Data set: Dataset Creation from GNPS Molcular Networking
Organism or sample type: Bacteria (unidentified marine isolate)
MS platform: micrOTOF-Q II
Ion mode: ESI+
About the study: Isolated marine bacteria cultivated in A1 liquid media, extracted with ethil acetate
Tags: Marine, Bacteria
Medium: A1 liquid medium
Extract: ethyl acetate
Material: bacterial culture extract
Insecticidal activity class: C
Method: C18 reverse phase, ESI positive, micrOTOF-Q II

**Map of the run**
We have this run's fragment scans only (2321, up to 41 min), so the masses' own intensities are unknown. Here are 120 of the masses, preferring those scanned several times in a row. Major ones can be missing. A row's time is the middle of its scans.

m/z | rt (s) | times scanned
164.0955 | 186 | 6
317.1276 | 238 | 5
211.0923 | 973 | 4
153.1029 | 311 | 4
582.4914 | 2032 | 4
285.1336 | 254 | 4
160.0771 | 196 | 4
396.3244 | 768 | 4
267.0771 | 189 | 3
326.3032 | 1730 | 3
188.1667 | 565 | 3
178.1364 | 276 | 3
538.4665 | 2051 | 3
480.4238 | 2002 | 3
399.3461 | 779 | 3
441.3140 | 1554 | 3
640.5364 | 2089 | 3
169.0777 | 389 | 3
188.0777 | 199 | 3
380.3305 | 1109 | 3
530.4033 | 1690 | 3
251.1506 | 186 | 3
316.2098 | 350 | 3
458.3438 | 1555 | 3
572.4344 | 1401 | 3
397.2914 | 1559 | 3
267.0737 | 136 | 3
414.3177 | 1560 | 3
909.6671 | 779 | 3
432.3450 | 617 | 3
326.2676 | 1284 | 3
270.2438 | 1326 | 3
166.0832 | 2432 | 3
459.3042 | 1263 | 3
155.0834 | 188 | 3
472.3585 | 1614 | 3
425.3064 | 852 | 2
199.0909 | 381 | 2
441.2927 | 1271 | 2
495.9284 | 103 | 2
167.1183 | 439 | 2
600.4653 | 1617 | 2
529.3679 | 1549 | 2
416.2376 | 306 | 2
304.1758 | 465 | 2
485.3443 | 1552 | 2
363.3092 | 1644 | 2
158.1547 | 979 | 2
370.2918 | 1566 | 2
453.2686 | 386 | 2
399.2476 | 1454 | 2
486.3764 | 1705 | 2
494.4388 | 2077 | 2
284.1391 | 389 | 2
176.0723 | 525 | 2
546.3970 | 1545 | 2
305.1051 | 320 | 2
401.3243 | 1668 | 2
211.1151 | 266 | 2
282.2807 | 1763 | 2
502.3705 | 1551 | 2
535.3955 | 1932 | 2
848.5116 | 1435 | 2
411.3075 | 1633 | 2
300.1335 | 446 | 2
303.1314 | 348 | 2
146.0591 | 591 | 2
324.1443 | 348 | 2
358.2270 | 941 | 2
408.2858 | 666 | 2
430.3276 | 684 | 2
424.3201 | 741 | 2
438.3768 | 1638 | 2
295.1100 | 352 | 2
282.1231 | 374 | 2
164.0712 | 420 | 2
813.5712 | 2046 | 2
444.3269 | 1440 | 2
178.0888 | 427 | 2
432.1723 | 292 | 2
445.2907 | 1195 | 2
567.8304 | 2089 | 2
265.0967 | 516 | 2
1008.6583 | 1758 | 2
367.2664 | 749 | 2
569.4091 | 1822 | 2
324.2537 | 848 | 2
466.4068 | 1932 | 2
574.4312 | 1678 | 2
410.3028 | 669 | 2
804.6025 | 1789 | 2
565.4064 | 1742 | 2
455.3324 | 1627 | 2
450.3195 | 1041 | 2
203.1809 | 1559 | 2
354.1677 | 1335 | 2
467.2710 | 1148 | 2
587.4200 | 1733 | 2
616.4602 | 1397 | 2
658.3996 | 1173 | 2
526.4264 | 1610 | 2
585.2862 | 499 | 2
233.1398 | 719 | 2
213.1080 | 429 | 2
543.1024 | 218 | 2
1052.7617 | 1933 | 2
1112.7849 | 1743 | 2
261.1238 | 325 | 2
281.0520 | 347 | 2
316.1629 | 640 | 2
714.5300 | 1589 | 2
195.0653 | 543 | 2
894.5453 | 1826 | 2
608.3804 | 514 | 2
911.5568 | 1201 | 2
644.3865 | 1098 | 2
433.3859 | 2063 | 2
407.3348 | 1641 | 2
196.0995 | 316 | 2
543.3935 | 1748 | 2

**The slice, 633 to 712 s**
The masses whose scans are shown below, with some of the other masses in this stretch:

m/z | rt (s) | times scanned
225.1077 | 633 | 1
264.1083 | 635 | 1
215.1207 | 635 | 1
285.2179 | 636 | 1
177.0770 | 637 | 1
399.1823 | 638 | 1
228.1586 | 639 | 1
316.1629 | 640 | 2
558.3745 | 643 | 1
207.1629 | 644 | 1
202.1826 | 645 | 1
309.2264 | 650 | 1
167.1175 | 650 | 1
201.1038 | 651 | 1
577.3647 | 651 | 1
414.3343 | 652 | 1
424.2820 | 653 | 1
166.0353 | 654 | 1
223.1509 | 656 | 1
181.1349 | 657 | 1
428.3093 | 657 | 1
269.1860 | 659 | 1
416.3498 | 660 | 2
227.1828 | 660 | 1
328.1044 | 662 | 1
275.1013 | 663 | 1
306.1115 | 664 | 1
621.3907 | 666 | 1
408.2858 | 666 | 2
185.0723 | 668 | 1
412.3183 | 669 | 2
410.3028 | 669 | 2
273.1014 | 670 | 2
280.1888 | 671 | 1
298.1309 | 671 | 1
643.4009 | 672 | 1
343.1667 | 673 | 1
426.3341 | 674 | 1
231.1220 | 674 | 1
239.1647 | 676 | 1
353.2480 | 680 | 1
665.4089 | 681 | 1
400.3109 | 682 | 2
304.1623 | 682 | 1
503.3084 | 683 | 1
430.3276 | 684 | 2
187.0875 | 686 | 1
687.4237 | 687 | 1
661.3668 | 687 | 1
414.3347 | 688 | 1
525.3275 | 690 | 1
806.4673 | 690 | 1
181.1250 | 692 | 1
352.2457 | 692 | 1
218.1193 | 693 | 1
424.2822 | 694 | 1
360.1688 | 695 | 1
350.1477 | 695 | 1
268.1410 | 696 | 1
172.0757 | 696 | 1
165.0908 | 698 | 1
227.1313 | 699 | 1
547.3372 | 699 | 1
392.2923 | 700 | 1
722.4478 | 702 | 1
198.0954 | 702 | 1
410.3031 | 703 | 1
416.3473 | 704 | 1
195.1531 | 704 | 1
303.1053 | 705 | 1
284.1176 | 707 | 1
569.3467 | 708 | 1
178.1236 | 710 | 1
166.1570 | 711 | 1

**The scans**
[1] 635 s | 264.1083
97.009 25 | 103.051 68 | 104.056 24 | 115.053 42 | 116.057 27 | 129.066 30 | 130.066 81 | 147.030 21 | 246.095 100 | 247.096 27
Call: Neutral losses: H2O to 246.095. No confident formula. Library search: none.

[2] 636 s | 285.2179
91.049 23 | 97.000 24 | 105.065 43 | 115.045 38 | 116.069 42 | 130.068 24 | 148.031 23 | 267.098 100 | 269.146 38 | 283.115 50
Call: Small ions: 116.069 C5H10NO2+. No confident formula. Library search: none.

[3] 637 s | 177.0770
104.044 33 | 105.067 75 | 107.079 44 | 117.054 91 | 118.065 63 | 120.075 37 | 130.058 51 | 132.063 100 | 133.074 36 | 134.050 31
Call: Neutral losses: C2H4O2 to 117.054. No confident formula. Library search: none.

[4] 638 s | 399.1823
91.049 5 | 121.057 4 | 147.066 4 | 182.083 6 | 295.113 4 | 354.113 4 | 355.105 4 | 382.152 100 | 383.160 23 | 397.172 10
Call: Neutral losses: NH3 to 382.152. No confident formula. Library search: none.

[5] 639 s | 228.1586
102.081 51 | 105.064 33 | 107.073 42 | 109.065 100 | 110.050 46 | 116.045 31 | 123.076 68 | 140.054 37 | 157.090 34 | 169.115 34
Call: Best ion formula, uncertain: C12H22NO3+. Some main peaks are unassigned, so the spectrum may be mixed.

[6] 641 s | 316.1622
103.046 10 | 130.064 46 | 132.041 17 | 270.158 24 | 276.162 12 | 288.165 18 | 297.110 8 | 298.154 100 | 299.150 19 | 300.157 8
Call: Neutral losses: CO to 288.165, CH2O2 to 270.158. Candidate ion formulas, none certain: C17H22N3O3+ 0.37; C15H23N3NaO3+ 0.09. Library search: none.

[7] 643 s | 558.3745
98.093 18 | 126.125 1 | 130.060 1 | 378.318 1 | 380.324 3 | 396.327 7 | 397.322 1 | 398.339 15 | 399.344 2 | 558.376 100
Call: Ion C33H52NO6+, likely [M+H]+ of C33H51NO6; structure open. Confidence 0.95. Likely class: Steroids and steroid derivatives.
Peak assignments:
- 396.327 C27H42NO+
- 398.339 C27H44NO+
- 558.376 precursor

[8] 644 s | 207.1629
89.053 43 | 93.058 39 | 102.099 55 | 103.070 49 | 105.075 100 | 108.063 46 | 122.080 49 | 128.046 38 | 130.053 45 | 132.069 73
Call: No confident formula. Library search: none.

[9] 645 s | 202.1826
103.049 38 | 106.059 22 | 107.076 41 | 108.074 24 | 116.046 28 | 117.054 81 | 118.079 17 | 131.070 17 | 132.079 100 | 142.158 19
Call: No confident formula. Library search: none.

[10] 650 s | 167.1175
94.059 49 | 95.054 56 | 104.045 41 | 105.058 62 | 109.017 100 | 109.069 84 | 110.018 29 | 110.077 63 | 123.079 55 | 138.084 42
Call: Best ion formula, uncertain: C9H15N2O+. This scan alone may not settle the call. Some main peaks are unassigned, so the spectrum may be mixed.

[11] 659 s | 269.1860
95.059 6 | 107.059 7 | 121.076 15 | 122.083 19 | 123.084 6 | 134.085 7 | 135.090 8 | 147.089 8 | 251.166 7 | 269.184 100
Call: Candidate ion formulas, none certain: C14H25N2O3+ 0.26. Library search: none.

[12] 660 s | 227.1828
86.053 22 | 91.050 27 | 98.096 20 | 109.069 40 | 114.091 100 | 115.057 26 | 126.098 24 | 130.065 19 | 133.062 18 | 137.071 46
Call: No confident formula. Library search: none.

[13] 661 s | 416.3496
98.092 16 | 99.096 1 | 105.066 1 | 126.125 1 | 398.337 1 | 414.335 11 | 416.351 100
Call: Ion formula C27H46NO2+; adduct and structure open.

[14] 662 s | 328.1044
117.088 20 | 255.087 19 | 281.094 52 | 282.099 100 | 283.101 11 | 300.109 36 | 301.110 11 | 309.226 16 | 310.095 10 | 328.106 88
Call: Ion C20H14N3O2+, likely [M+H]+ of C20H13N3O2; structure open. Confidence 0.90.
Candidates for C20H13N3O2 [M+H]+, with the chance of each:
- 45% 1-(1H-indol-3-yl)-9H-pyrido[3,4-b]indole-3-carboxylic acid, O=C(O)c1cc2c([nH]c3ccccc32)c(-c2c[nH]c3ccccc23)n1
- 7% Bisindolylmaleimide, O=C1N=C(O)C(c2c[nH]c3ccccc23)=C1c1c[nH]c2ccccc12
- 5% 5,8-diphenylpyrido[3,4-d]pyridazine-7-carboxylic acid, O=C(O)c1nc(-c2ccccc2)c2cnncc2c1-c1ccccc1
- 3% O=C1NC(O)c2c1c1c3ccccc3[nH]c1c1[nH]c3ccccc3c21
- 40% none of these
Peak assignments:
- 282.099 C19H12N3+ (CH2O2 lost)
- 300.109 C19H14N3O+ (CO lost)
- 310.095 C20H12N3O+ (H2O lost)
- 328.106 precursor

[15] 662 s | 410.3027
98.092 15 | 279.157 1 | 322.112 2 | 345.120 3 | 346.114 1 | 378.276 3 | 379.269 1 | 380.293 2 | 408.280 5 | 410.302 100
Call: Neutral losses: CH2O to 380.293, CH4O to 378.276. No confident formula. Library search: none.

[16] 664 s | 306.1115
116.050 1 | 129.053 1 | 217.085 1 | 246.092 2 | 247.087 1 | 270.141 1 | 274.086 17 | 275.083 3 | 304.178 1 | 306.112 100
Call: Best ion formula, uncertain: C19H16NO3+. Confidence 0.51.
Peak assignments:
- 116.050 C8H6N+
- 129.053 C6H9O3+
- 217.085 C13H13O3+ (C6H3N lost)
- 246.092 C17H12NO+ (C2H4O2 lost)
- 274.086 C18H12NO2+ (CH4O lost)
- 306.112 precursor

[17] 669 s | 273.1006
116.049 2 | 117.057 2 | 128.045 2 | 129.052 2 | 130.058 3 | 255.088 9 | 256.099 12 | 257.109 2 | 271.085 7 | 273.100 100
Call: Neutral losses: H2O to 255.088. Candidate ion formulas, none certain: C11H18N2O4P+ 0.51. The first would be C11H17N2O4P as [M+H]+. Assuming C11H18N2O4P+: assigned product ions: 255.088 C11H16N2O3P+, 128.045 C2H11NO3P+, 116.049 C8H6N+. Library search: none.

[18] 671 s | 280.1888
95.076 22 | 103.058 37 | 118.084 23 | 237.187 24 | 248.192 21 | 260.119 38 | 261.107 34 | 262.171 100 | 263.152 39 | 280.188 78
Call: Small ions: 118.084 C5H12NO2+. No confident formula. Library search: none.

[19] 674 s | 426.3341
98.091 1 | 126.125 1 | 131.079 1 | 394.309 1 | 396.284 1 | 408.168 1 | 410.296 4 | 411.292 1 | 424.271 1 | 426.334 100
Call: Neutral losses: CH4O to 394.309. Small ions: 131.079 C5H11N2O2+. No confident formula. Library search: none.

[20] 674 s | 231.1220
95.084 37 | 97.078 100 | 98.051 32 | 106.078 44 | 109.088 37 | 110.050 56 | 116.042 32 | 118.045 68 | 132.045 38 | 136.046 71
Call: No confident formula. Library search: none.

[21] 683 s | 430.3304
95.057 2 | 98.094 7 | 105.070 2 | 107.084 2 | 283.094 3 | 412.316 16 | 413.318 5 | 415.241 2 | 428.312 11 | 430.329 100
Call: Best ion formula, uncertain: C27H44NO3+.

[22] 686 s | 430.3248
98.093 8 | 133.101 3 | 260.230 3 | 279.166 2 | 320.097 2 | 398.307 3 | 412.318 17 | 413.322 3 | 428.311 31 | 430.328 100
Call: Candidate ion formulas, none certain: C22H44N3O5+ 0.25. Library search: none.

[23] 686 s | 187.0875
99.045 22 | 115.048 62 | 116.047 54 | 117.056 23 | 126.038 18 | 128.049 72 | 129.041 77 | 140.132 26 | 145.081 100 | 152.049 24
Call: Neutral losses: H2O + NH3 to 152.049. No confident formula. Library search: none.

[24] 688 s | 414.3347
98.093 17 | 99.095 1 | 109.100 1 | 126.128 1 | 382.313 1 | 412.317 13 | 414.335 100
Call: Ion formula C27H44NO2+; adduct and structure open.

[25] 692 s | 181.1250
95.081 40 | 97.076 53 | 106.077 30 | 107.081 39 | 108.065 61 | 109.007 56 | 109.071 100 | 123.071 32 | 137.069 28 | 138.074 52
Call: No confident formula. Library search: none.

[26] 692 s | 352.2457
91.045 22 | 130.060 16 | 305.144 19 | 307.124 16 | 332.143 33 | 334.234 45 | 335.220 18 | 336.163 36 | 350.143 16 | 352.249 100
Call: Neutral losses: NH3 to 335.220, H2O to 334.234. No confident formula. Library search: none.

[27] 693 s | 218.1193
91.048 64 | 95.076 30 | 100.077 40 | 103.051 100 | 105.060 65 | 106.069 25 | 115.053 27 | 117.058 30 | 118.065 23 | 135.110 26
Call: Small ions: 100.077 C5H10NO+. No confident formula. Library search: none.

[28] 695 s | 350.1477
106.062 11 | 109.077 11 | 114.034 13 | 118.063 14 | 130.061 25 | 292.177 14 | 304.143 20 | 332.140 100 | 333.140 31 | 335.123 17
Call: Ion C20H20N3O3+, likely [M+H]+ of C20H19N3O3; structure open. This scan alone may not settle the call. Confidence 0.72.
Peak assignments:
- 109.077 C6H9N2+
- 118.063 C8H8N+
- 130.061 C4H8N3O2+
- 304.143 C19H18N3O+ (CH2O2 lost)
- 332.140 C20H18N3O2+ (H2O lost)

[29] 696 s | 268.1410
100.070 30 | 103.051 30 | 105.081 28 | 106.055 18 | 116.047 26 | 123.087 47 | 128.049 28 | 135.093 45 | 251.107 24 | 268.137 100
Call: No confident formula. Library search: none.

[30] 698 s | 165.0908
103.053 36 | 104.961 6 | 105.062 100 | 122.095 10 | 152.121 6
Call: Ion C10H13O2+, likely [M+H]+ of C10H12O2; structure open. Some main peaks are unassigned, so the spectrum may be mixed.

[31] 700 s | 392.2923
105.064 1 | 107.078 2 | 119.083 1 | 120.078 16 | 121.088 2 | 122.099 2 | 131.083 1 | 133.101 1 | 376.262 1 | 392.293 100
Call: Best ion formula, uncertain: C27H38NO+. Another ion of the same compound would help confirm this.

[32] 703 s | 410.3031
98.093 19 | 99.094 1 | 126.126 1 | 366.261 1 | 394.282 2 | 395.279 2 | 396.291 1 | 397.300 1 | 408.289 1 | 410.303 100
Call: Ion formula C27H40NO2+; adduct and structure open.

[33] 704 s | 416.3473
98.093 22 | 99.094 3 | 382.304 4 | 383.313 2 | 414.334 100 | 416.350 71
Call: Ion formula C27H46NO2+; adduct and structure open.

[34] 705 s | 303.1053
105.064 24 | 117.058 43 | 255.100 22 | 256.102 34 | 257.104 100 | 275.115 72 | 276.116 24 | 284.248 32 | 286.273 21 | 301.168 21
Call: Neutral losses: CH4S to 255.100. No confident formula. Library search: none.

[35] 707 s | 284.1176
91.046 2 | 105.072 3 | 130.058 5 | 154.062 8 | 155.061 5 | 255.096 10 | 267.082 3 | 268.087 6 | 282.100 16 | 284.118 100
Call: Best ion formula, uncertain: C19H14N3+. This scan alone may not settle the call.

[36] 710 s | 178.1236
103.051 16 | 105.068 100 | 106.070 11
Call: Best ion formula, uncertain: C11H16NO+. This scan alone may not settle the call. Confidence 0.82.
Peak assignments:
- 105.068 C8H9+ (C3H7NO lost)

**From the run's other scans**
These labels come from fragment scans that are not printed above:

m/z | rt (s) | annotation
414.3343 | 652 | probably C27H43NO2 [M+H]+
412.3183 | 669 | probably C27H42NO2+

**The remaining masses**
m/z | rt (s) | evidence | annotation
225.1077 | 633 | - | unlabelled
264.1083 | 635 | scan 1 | unlabelled
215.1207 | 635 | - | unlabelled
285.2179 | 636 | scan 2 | unlabelled
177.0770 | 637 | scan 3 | unlabelled
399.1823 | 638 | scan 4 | unlabelled
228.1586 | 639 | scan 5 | tentatively C12H22NO3+ (the spectrum may be mixed)
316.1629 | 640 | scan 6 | unlabelled
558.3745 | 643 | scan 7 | probably C33H51NO6 [M+H]+
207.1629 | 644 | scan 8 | unlabelled
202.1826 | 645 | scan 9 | unlabelled
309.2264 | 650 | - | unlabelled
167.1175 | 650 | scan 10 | tentatively C9H15N2O+ (the spectrum may be mixed)
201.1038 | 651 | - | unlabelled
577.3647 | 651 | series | likely an ethoxylated polymer, in a series with steps of C2H4O
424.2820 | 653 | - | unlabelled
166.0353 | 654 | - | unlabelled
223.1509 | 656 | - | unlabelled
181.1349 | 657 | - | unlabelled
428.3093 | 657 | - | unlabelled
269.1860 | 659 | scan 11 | unlabelled
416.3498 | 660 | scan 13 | probably C27H46NO2+
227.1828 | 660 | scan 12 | unlabelled
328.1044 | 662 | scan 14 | probably C20H13N3O2 [M+H]+
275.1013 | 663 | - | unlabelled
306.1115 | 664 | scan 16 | tentatively C19H16NO3+
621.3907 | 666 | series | likely an ethoxylated polymer, in a series with steps of C2H4O
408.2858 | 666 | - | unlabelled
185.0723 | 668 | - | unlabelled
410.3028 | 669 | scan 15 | unlabelled
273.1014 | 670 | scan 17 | unlabelled
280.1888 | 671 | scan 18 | unlabelled
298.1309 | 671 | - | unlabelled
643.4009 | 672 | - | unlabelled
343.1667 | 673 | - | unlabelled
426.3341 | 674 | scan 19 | unlabelled
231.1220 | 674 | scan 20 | unlabelled
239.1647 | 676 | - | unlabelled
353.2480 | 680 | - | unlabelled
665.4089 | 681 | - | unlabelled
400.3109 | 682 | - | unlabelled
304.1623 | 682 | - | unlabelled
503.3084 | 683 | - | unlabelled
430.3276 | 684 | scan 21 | tentatively C27H44NO3+
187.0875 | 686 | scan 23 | unlabelled
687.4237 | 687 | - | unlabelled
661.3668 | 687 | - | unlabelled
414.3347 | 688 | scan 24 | probably C27H44NO2+
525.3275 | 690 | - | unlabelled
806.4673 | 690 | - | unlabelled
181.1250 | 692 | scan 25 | unlabelled
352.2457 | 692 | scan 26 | unlabelled
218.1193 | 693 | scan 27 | unlabelled
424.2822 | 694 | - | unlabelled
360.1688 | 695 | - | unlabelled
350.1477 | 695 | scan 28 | probably C20H19N3O3 [M+H]+
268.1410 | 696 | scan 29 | unlabelled
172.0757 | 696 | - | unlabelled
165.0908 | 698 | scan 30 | probably C10H12O2 [M+H]+ (the spectrum may be mixed)
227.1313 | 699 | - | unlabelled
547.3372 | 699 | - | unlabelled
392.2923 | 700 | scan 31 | tentatively C27H38NO+
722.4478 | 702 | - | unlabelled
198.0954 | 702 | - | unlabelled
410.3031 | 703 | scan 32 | probably C27H40NO2+
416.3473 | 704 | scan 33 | probably C27H46NO2+
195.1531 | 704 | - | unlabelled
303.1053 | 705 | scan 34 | unlabelled
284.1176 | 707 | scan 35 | tentatively C19H14N3+
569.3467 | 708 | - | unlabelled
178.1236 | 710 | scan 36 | tentatively C11H16NO+
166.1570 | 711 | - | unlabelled